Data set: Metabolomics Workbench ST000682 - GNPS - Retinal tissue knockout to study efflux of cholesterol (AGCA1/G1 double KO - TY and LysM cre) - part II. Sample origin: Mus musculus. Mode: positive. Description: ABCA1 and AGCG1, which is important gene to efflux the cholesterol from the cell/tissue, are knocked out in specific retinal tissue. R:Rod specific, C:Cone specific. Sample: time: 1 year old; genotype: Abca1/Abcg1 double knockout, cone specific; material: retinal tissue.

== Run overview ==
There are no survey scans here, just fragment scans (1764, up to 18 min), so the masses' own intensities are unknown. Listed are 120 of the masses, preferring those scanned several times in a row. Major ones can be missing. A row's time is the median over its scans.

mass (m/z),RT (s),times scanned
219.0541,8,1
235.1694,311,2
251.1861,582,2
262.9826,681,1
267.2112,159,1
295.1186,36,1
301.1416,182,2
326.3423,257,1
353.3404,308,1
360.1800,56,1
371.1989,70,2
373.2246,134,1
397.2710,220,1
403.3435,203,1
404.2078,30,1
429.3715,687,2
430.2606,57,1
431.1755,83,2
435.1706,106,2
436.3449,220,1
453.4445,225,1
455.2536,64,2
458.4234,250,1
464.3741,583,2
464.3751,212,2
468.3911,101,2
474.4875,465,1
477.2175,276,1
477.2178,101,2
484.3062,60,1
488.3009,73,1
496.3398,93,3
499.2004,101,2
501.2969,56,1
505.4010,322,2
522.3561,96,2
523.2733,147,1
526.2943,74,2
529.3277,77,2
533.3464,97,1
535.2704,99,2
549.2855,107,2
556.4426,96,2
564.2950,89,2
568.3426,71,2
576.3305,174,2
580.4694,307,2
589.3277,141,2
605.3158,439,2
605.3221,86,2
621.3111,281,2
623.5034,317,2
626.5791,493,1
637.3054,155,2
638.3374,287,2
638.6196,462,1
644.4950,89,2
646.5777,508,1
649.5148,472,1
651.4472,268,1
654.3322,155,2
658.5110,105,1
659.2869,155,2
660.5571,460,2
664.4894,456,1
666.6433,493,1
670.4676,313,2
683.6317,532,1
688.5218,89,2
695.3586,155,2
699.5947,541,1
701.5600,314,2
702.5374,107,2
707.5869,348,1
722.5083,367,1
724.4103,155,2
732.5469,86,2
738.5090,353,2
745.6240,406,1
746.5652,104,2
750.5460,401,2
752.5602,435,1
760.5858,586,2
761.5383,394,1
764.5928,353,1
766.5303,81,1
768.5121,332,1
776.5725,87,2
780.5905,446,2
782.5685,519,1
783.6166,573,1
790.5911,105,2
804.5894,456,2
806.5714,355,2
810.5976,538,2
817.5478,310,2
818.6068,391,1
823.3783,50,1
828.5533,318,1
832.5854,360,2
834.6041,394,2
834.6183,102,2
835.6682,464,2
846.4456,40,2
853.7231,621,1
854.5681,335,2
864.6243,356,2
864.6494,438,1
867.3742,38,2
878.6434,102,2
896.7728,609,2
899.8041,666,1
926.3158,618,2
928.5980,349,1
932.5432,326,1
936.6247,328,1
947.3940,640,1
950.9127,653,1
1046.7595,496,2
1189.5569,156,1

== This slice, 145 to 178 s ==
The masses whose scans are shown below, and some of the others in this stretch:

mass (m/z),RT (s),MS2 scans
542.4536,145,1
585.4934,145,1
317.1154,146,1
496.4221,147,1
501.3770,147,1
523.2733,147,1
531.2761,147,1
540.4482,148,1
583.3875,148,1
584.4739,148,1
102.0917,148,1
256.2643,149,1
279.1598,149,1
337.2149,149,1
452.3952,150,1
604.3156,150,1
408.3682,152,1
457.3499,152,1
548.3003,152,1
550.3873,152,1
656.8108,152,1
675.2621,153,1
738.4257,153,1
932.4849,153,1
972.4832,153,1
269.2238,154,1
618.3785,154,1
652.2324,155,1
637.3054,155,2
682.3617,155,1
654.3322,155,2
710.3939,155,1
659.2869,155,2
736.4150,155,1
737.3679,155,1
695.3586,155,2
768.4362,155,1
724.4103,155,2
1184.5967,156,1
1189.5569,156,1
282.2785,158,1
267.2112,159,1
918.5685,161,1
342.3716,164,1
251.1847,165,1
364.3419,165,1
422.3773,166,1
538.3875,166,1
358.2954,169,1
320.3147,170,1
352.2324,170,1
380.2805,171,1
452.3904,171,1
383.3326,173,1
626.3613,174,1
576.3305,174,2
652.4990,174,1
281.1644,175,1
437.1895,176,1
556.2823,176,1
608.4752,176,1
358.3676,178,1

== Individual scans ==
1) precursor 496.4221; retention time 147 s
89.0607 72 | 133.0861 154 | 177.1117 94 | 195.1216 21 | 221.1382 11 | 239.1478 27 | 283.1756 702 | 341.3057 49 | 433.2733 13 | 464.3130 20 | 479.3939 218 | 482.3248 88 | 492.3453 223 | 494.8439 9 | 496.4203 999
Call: C26H58NO7+; most likely C26H54O7 as [M+NH4]+. No structure assigned. Class: Organooxygen compounds.
Fragment ions:
  283.1756 = C12H27O7+
  479.3939 = C26H55O7+ (NH3 lost)
  496.4203 = C26H58NO7+ (precursor)

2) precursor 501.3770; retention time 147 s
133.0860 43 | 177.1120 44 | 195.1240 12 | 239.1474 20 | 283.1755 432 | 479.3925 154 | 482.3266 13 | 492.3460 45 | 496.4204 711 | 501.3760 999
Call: Appears at about the same time as scan 1, and together they fit one molecule, C26H54O7, as [M+NH4]+ there and [M+Na]+ here. That would make the ion C26H54NaO7+.

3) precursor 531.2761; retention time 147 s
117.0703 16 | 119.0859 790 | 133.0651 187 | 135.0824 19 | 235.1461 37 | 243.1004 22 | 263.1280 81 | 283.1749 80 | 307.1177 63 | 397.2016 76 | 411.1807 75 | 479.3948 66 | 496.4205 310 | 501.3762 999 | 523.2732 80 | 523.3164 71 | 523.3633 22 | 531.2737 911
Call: Best ion formula, uncertain: C33H39O6+. Another ion of the same compound would help confirm this.

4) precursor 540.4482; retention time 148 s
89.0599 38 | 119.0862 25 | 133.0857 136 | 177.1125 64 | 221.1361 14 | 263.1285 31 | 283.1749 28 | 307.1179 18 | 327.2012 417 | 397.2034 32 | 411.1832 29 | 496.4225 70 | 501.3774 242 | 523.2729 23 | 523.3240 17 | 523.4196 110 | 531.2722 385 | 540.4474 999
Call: C28H62NO8+; most likely C28H58O8 as [M+NH4]+. No structure assigned.
Candidates for C28H58O8 [M+NH4]+, with the chance of each:
  CCCCCCCCCCCCCCOCCOCCOCCOCCOCCOCCOCCO, p=0.44
  other, p=0.56
Fragment ions:
  119.0862 = C9H11+
  283.1749 = C12H27O7+
  327.2012 = C14H31O8+
  523.4196 = C28H59O8+ (NH3 lost)
  540.4474 = C28H62NO8+ (precursor)

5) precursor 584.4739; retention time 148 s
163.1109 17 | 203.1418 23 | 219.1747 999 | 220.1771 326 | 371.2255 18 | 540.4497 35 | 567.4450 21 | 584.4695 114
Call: C30H66NO9+; most likely C30H62O9 as [M+NH4]+. No structure assigned. A better scan would help confirm this.
Candidates for C30H62O9 [M+NH4]+, with the chance of each:
  CCCCCCCCCCCCCCOCCOCCOCCOCCOCCOCCOCCOCCO, p=0.31
  CCCCCCCCCCCCC(C)OCCOCCOCCOCCOCCOCCOCCOCCO (in silico), p=0.03
  other, p=0.66
Fragment ions:
  219.1747 = C15H23O+
  584.4695 = C30H66NO9+ (precursor)

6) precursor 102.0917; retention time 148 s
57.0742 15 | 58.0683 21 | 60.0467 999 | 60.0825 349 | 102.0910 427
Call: Best ion formula, uncertain: C5H12NO+. Some main peaks are unassigned, so the spectrum may be mixed.

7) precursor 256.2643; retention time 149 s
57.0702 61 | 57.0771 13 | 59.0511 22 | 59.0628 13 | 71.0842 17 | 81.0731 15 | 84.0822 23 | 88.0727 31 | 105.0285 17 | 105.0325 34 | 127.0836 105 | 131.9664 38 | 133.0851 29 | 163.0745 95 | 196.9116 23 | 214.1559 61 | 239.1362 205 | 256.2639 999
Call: Best ion formula, uncertain: C16H34NO+. The call may need more than this one scan.

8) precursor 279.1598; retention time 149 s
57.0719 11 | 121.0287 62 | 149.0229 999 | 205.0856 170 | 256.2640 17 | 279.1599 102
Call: [M+H]+ of C16H22O4; a weak lead is Dibutyl phthalate, CCCCOC(=O)c1ccccc1C(=O)OCCCC or something close to it. Class: Benzene and substituted derivatives.
Candidates for C16H22O4 [M+H]+, with the chance of each:
  Dibutyl phthalate, CCCCOC(=O)c1ccccc1C(=O)OCCCC, p=0.41
  Butyl isobutyl phthalate, CCCCOC(=O)c1ccccc1C(=O)OCC(C)C, p=0.10
  Octyl hydrogen phthalate, CCCCCCCCOC(=O)c1ccccc1C(=O)O, p=0.09
  Diisobutyl phthalate, CC(C)COC(=O)c1ccccc1C(=O)OCC(C)C, p=0.05
  other, p=0.35
Fragment ions:
  121.0287 = C7H5O2+ (C9H18O2 lost)
  149.0229 = C8H5O3+ (C8H18O lost)
  205.0856 = C12H13O3+ (C4H10O lost)
  279.1599 = C16H23O4+ (precursor)

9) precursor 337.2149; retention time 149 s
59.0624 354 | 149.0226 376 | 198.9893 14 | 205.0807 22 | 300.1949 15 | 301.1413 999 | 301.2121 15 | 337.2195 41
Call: Likely metal adduct ion.

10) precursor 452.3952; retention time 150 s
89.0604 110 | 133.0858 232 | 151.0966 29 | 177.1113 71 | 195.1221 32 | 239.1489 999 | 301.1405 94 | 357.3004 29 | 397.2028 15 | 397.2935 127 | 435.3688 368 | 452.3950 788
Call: C24H54NO6+; most likely C24H50O6 as [M+NH4]+. No structure assigned. Class: Organooxygen compounds.
Candidates for C24H50O6 [M+NH4]+, with the chance of each:
  CCCCCCCCCCCCCCOCCOCCOCCOCCOCCO, p=0.43
  CCCCCCCCCCCCC(C)OCCOCCOCCOCCOCCO (in silico), p=0.05
  other, p=0.52
Fragment ions:
  239.1489 = C10H23O6+
  435.3688 = C24H51O6+ (NH3 lost)
  452.3950 = C24H54NO6+ (precursor)

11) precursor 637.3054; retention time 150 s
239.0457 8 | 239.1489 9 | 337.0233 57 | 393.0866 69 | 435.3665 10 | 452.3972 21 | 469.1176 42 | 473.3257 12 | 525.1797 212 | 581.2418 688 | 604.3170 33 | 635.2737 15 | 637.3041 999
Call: Best ion formula, uncertain: C33H51O8P2+. Another ion of the same compound would help confirm this.
Fragment ions:
  337.0233 = C11H15O8P2+
  393.0866 = C15H23O8P2+
  469.1176 = C21H27O8P2+ (C12H24 lost)
  525.1797 = C25H35O8P2+ (C8H16 lost)
  581.2418 = C29H43O8P2+ (C4H8 lost)
  637.3041 = C33H51O8P2+ (precursor)

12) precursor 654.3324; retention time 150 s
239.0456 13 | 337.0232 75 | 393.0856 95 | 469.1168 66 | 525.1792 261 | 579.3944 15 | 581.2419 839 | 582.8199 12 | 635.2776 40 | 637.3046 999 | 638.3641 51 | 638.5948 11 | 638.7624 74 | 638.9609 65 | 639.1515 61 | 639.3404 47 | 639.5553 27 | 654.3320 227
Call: Tentatively CC(C)(C)c1ccc(OP2(=O)OCC3(CO2)COP(=O)(Oc2ccc(C(C)(C)C)cc2C(C)(C)C)OC3)c(C(C)(C)C)c1 (C33H50O8P2, [M+NH4]+).
Candidates for C33H50O8P2 [M+NH4]+, with the chance of each:
  CC(C)(C)c1ccc(OP2(=O)OCC3(CO2)COP(=O)(Oc2ccc(C(C)(C)C)cc2C(C)(C)C)OC3)c(C(C)(C)C)c1, p=0.63
  other, p=0.37
Fragment ions:
  337.0232 = C11H15O8P2+
  393.0856 = C15H23O8P2+
  469.1168 = C21H27O8P2+ (C12H27N lost)
  525.1792 = C25H35O8P2+ (C8H19N lost)
  581.2419 = C29H43O8P2+ (C4H11N lost)
  637.3046 = C33H51O8P2+ (NH3 lost)
  654.3320 = C33H54NO8P2+ (precursor)

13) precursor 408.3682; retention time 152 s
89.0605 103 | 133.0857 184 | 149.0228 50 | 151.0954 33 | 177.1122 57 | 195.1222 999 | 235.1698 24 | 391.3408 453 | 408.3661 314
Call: [M+NH4]+ of C22H46O5; a weak lead is 2-[2-[2-(2-tetradecoxyethoxy)ethoxy]ethoxy]ethanol, CCCCCCCCCCCCCCOCCOCCOCCOCCO or something close to it. Class: Organooxygen compounds.
Fragment ions:
  195.1222 = C8H19O5+
  391.3408 = C22H47O5+ (NH3 lost)
  408.3661 = C22H50NO5+ (precursor)

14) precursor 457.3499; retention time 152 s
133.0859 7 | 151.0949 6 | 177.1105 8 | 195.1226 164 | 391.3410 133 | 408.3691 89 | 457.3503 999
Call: Elutes with scan 10, and together they fit one molecule, C24H50O6, as [M+NH4]+ there and [M+Na]+ here. So this ion is probably C24H50NaO6+.
Candidates for C24H50O6 [M+Na]+, with the chance of each:
  CCCCCCCCCCCCCCOCCOCCOCCOCCOCCO, p=0.31
  other, p=0.69
Fragment ions:
  195.1226 = C8H19O5+
  391.3410 = C22H47O5+ (C2H3NaO lost)
  457.3503 = C24H50NaO6+ (precursor)

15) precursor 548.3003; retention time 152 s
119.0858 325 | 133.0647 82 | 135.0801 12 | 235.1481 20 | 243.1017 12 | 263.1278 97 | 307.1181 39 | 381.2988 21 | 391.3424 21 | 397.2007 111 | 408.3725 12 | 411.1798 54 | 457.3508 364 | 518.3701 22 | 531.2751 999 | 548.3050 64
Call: C33H42NO6+; most likely C33H38O6 as [M+NH4]+. No structure assigned.
Fragment ions:
  119.0858 = C9H11+
  133.0647 = C9H9O+
  263.1278 = C15H19O4+
  397.2007 = C24H29O5+ (C9H13NO lost)
  411.1798 = C24H27O6+ (C9H15N lost)
  531.2751 = C33H39O6+ (NH3 lost)
  548.3050 = C33H42NO6+ (precursor)

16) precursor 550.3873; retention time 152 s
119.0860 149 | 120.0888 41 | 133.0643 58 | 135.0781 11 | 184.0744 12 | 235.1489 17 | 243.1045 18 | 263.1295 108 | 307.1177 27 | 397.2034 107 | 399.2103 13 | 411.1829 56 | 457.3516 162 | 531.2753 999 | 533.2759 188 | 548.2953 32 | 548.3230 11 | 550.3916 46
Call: Best ion formula, uncertain: C28H57NO7P+. Some main peaks are unassigned, so the spectrum may be mixed.

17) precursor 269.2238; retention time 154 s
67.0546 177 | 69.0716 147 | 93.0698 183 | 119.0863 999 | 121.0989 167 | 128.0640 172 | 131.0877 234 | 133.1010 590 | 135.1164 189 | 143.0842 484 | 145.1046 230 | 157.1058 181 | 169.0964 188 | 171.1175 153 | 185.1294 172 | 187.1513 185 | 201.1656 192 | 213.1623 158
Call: By mass alone: 135.1164 C10H15+, 133.1010 C10H13+, 119.0863 C9H11+, 93.0698 C7H9+, 67.0546 C5H7+.

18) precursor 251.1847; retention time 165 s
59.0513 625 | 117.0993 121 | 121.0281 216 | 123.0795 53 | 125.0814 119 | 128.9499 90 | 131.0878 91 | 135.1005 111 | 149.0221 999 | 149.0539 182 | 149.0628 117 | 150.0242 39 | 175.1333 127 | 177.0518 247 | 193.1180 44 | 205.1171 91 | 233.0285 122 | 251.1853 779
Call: By mass alone: 135.1005 C6H15O3+, 125.0814 C5H9N4+.

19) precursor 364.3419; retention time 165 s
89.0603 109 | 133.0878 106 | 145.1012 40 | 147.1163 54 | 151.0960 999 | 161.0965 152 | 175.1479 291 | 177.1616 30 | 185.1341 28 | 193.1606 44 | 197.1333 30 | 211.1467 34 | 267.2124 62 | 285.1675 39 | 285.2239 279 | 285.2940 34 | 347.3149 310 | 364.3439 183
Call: [M+NH4]+ of C20H42O4; a weak lead is 2-[2-(2-tetradecoxyethoxy)ethoxy]ethanol, CCCCCCCCCCCCCCOCCOCCOCCO or something close to it. Class: Organooxygen compounds. A better scan would help confirm this.
Fragment ions:
  147.1163 = C11H15+
  151.0960 = C6H15O4+
  175.1479 = C13H19+
  347.3149 = C20H43O4+ (NH3 lost)
  364.3439 = C20H46NO4+ (precursor)

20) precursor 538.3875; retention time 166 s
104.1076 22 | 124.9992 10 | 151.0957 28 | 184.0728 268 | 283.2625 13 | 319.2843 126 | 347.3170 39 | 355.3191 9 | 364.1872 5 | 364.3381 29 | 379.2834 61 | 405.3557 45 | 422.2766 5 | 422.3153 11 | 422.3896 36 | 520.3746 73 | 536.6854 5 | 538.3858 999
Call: [M+H]+ of LPC 19:0, C27H56NO7P (rule-based lipid annotation).
Fragment ions:
  104.1076 = C5H14NO+
  151.0957 = C6H15O4+
  184.0728 = C5H15NO4P+
  283.2625 = C18H35O2+
  319.2843 = C18H39O4+
  347.3170 = C20H43O4+ (C7H14NO3P lost)
  520.3746 = C27H55NO6P+ (H2O lost)
  538.3858 = C27H57NO7P+ (precursor)

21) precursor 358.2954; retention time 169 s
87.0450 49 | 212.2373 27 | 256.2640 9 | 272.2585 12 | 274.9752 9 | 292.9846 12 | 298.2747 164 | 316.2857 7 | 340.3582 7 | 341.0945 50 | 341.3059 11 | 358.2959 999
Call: Ion formula C20H40NO4+; adduct and structure open. Possibly formed in the source.
Fragment ions:
  87.0450 = C4H7O2+
  212.2373 = C14H30N+ (C6H10O4 lost)
  256.2640 = C16H34NO+ (C4H6O3 lost)
  272.2585 = C16H34NO2+ (C4H6O2 lost)
  298.2747 = C18H36NO2+ (C2H4O2 lost)
  316.2857 = C18H38NO3+ (C2H2O lost)
  358.2959 = C20H40NO4+ (precursor)

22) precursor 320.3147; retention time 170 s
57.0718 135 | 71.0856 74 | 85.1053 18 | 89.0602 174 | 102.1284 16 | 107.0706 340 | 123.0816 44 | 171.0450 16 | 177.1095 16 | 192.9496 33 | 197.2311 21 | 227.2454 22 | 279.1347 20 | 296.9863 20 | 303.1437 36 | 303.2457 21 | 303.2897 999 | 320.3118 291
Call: [M+NH4]+ of C18H38O3; a weak lead is 2-(2-tetradecoxyethoxy)ethanol, CCCCCCCCCCCCCCOCCOCCO or something close to it.
Fragment ions:
  71.0856 = C5H11+
  107.0706 = C4H11O3+
  303.2897 = C18H39O3+ (NH3 lost)

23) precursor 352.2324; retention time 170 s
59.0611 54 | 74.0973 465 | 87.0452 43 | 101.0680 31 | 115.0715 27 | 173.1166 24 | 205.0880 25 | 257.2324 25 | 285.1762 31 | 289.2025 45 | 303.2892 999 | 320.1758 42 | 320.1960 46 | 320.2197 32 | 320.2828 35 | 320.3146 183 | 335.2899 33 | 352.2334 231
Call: By mass alone: 74.0973 C4H12N+, 59.0611 C2H7N2+.

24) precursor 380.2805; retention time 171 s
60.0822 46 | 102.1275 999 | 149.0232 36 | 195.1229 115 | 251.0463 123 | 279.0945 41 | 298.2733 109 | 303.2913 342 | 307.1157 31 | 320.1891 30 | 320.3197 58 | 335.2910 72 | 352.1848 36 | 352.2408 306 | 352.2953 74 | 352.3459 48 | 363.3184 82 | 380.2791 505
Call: Best ion formula, uncertain: C22H38NO4+. Class: Benzene and substituted derivatives.
Fragment ions:
  102.1275 = C6H16N+
  298.2733 = C18H36NO2+ (C4H2O2 lost)
  380.2791 = C22H38NO4+ (precursor)

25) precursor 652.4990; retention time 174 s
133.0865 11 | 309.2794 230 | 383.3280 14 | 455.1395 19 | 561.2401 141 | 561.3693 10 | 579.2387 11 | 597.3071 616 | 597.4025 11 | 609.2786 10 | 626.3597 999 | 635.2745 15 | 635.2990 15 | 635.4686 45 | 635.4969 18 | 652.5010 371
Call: Ion formula C34H70NO10+; adduct and structure open. A better scan would help confirm this. Some main peaks are unassigned, so the spectrum may be mixed.

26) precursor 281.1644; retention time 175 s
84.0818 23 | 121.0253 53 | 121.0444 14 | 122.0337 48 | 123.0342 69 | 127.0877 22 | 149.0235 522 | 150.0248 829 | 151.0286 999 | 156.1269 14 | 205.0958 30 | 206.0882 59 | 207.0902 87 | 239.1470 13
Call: Best ion formula, uncertain: C16H23O4+. The selected precursor is its M+2 isotope peak.

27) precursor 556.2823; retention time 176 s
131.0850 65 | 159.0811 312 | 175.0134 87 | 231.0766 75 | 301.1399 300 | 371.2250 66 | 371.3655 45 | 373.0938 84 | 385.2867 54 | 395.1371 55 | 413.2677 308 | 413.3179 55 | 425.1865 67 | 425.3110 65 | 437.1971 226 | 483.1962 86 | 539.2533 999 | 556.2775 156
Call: Neutral losses: NH3 to 539.2533. By mass alone: 131.0850 C10H11+.

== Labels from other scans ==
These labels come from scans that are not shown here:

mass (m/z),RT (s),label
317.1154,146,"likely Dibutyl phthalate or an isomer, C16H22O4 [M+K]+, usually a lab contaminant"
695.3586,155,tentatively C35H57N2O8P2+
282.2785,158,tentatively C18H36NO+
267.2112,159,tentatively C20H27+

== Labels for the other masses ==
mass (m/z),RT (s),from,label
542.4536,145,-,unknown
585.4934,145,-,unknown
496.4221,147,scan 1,"probably C26H54O7 [M+NH4]+, in a PEG-type series, so probably a contaminant"
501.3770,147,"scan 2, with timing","probably [M+Na]+ of the molecule that gives 496.4221 (C26H54O7), in a PEG-type series, so probably a contaminant"
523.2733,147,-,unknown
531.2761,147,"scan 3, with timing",probably [M+H]+ of the molecule that gives 548.3003 (C33H38O6)
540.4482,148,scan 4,"probably C28H58O8 [M+NH4]+, in a PEG-type series, so probably a contaminant"
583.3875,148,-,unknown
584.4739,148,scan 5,"probably C30H62O9 [M+NH4]+, in a PEG-type series, so probably a contaminant"
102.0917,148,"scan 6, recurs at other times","tentatively C5H12NO+ (the spectrum may be mixed) (perhaps background, or a peak's tail)"
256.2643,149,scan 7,tentatively C16H34NO+
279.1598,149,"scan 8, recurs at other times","tentatively Dibutyl phthalate or an isomer, C16H22O4 [M+H]+, usually a lab contaminant (perhaps background, or a peak's tail)"
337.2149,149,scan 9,probably a metal adduct ion
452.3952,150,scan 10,"probably C24H50O6 [M+NH4]+, in a PEG-type series, so probably a contaminant"
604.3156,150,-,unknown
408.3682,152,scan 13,"tentatively 2-[2-[2-(2-tetradecoxyethoxy)ethoxy]ethoxy]ethanol or an isomer, C22H46O5 [M+NH4]+, usually a lab contaminant"
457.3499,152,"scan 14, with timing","probably [M+Na]+ of the molecule that gives 452.3952 (C24H50O6), in a PEG-type series, so probably a contaminant"
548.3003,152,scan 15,probably C33H38O6 [M+NH4]+
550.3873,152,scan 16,tentatively C28H57NO7P+ (the spectrum may be mixed)
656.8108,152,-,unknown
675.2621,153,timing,"probably [M+K]+ of the molecule that gives 654.3322 (C33H50O8P2), usually a lab contaminant"
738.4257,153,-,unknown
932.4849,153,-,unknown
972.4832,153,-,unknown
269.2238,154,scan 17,unknown
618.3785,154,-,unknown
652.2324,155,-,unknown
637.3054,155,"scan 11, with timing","probably [M+H]+ of the molecule that gives 654.3322 (C33H50O8P2), usually a lab contaminant"
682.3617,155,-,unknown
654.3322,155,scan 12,"tentatively CC(C)(C)c1ccc(OP2(=O)OCC3(CO2)COP(=O)(Oc2ccc(C(C)(C)C)cc2C(C)(C)C)OC3)c(C(C)(C)C)c1, C33H50O8P2 [M+NH4]+, usually a lab contaminant"
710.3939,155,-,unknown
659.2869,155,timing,"probably [M+Na]+ of the molecule that gives 654.3322 (C33H50O8P2), usually a lab contaminant"
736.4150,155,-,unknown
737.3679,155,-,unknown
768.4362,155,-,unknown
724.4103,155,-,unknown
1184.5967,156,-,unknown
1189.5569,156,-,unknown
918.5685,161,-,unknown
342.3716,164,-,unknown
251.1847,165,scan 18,unknown
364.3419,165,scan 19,"tentatively 2-[2-(2-tetradecoxyethoxy)ethoxy]ethanol or an isomer, C20H42O4 [M+NH4]+, usually a lab contaminant"
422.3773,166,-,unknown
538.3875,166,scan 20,"LPC 19:0, C27H56NO7P [M+H]+"
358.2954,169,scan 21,C20H40NO4+
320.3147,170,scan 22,"tentatively 2-(2-tetradecoxyethoxy)ethanol or an isomer, C18H38O3 [M+NH4]+, usually a lab contaminant"
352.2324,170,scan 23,unknown
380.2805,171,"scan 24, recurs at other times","tentatively C22H38NO4+ (perhaps background, or a peak's tail)"
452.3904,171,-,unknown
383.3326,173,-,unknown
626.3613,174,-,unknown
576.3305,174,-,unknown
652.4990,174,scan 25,probably C34H70NO10+ (the spectrum may be mixed)
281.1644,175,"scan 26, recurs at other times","perhaps an isotope peak of C16H23O4+ (perhaps background, or a peak's tail)"
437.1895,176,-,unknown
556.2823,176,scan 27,unknown
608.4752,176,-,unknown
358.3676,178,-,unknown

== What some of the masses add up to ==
- At 147 s, 2 masses probably come from one molecule, C26H54O7, in a PEG-type series, so probably a contaminant: 496.4221 [M+NH4]+ and 501.3770 [M+Na]+.
- At 150 s, 2 masses probably come from one molecule, C24H50O6, in a PEG-type series, so probably a contaminant: 452.3952 [M+NH4]+ and 457.3499 [M+Na]+.
- At 152 s, 2 masses probably come from one molecule, C33H38O6: 548.3003 [M+NH4]+ and 531.2761 [M+H]+.
- At 155 s, 4 masses probably come from one molecule, tentatively CC(C)(C)c1ccc(OP2(=O)OCC3(CO2)COP(=O)(Oc2ccc(C(C)(C)C)cc2C(C)(C)C)OC3)c(C(C)(C)C)c1 (C33H50O8P2), usually a lab contaminant: 654.3322 [M+NH4]+, 637.3054 [M+H]+, 659.2869 [M+Na]+ and 675.2621 [M+K]+.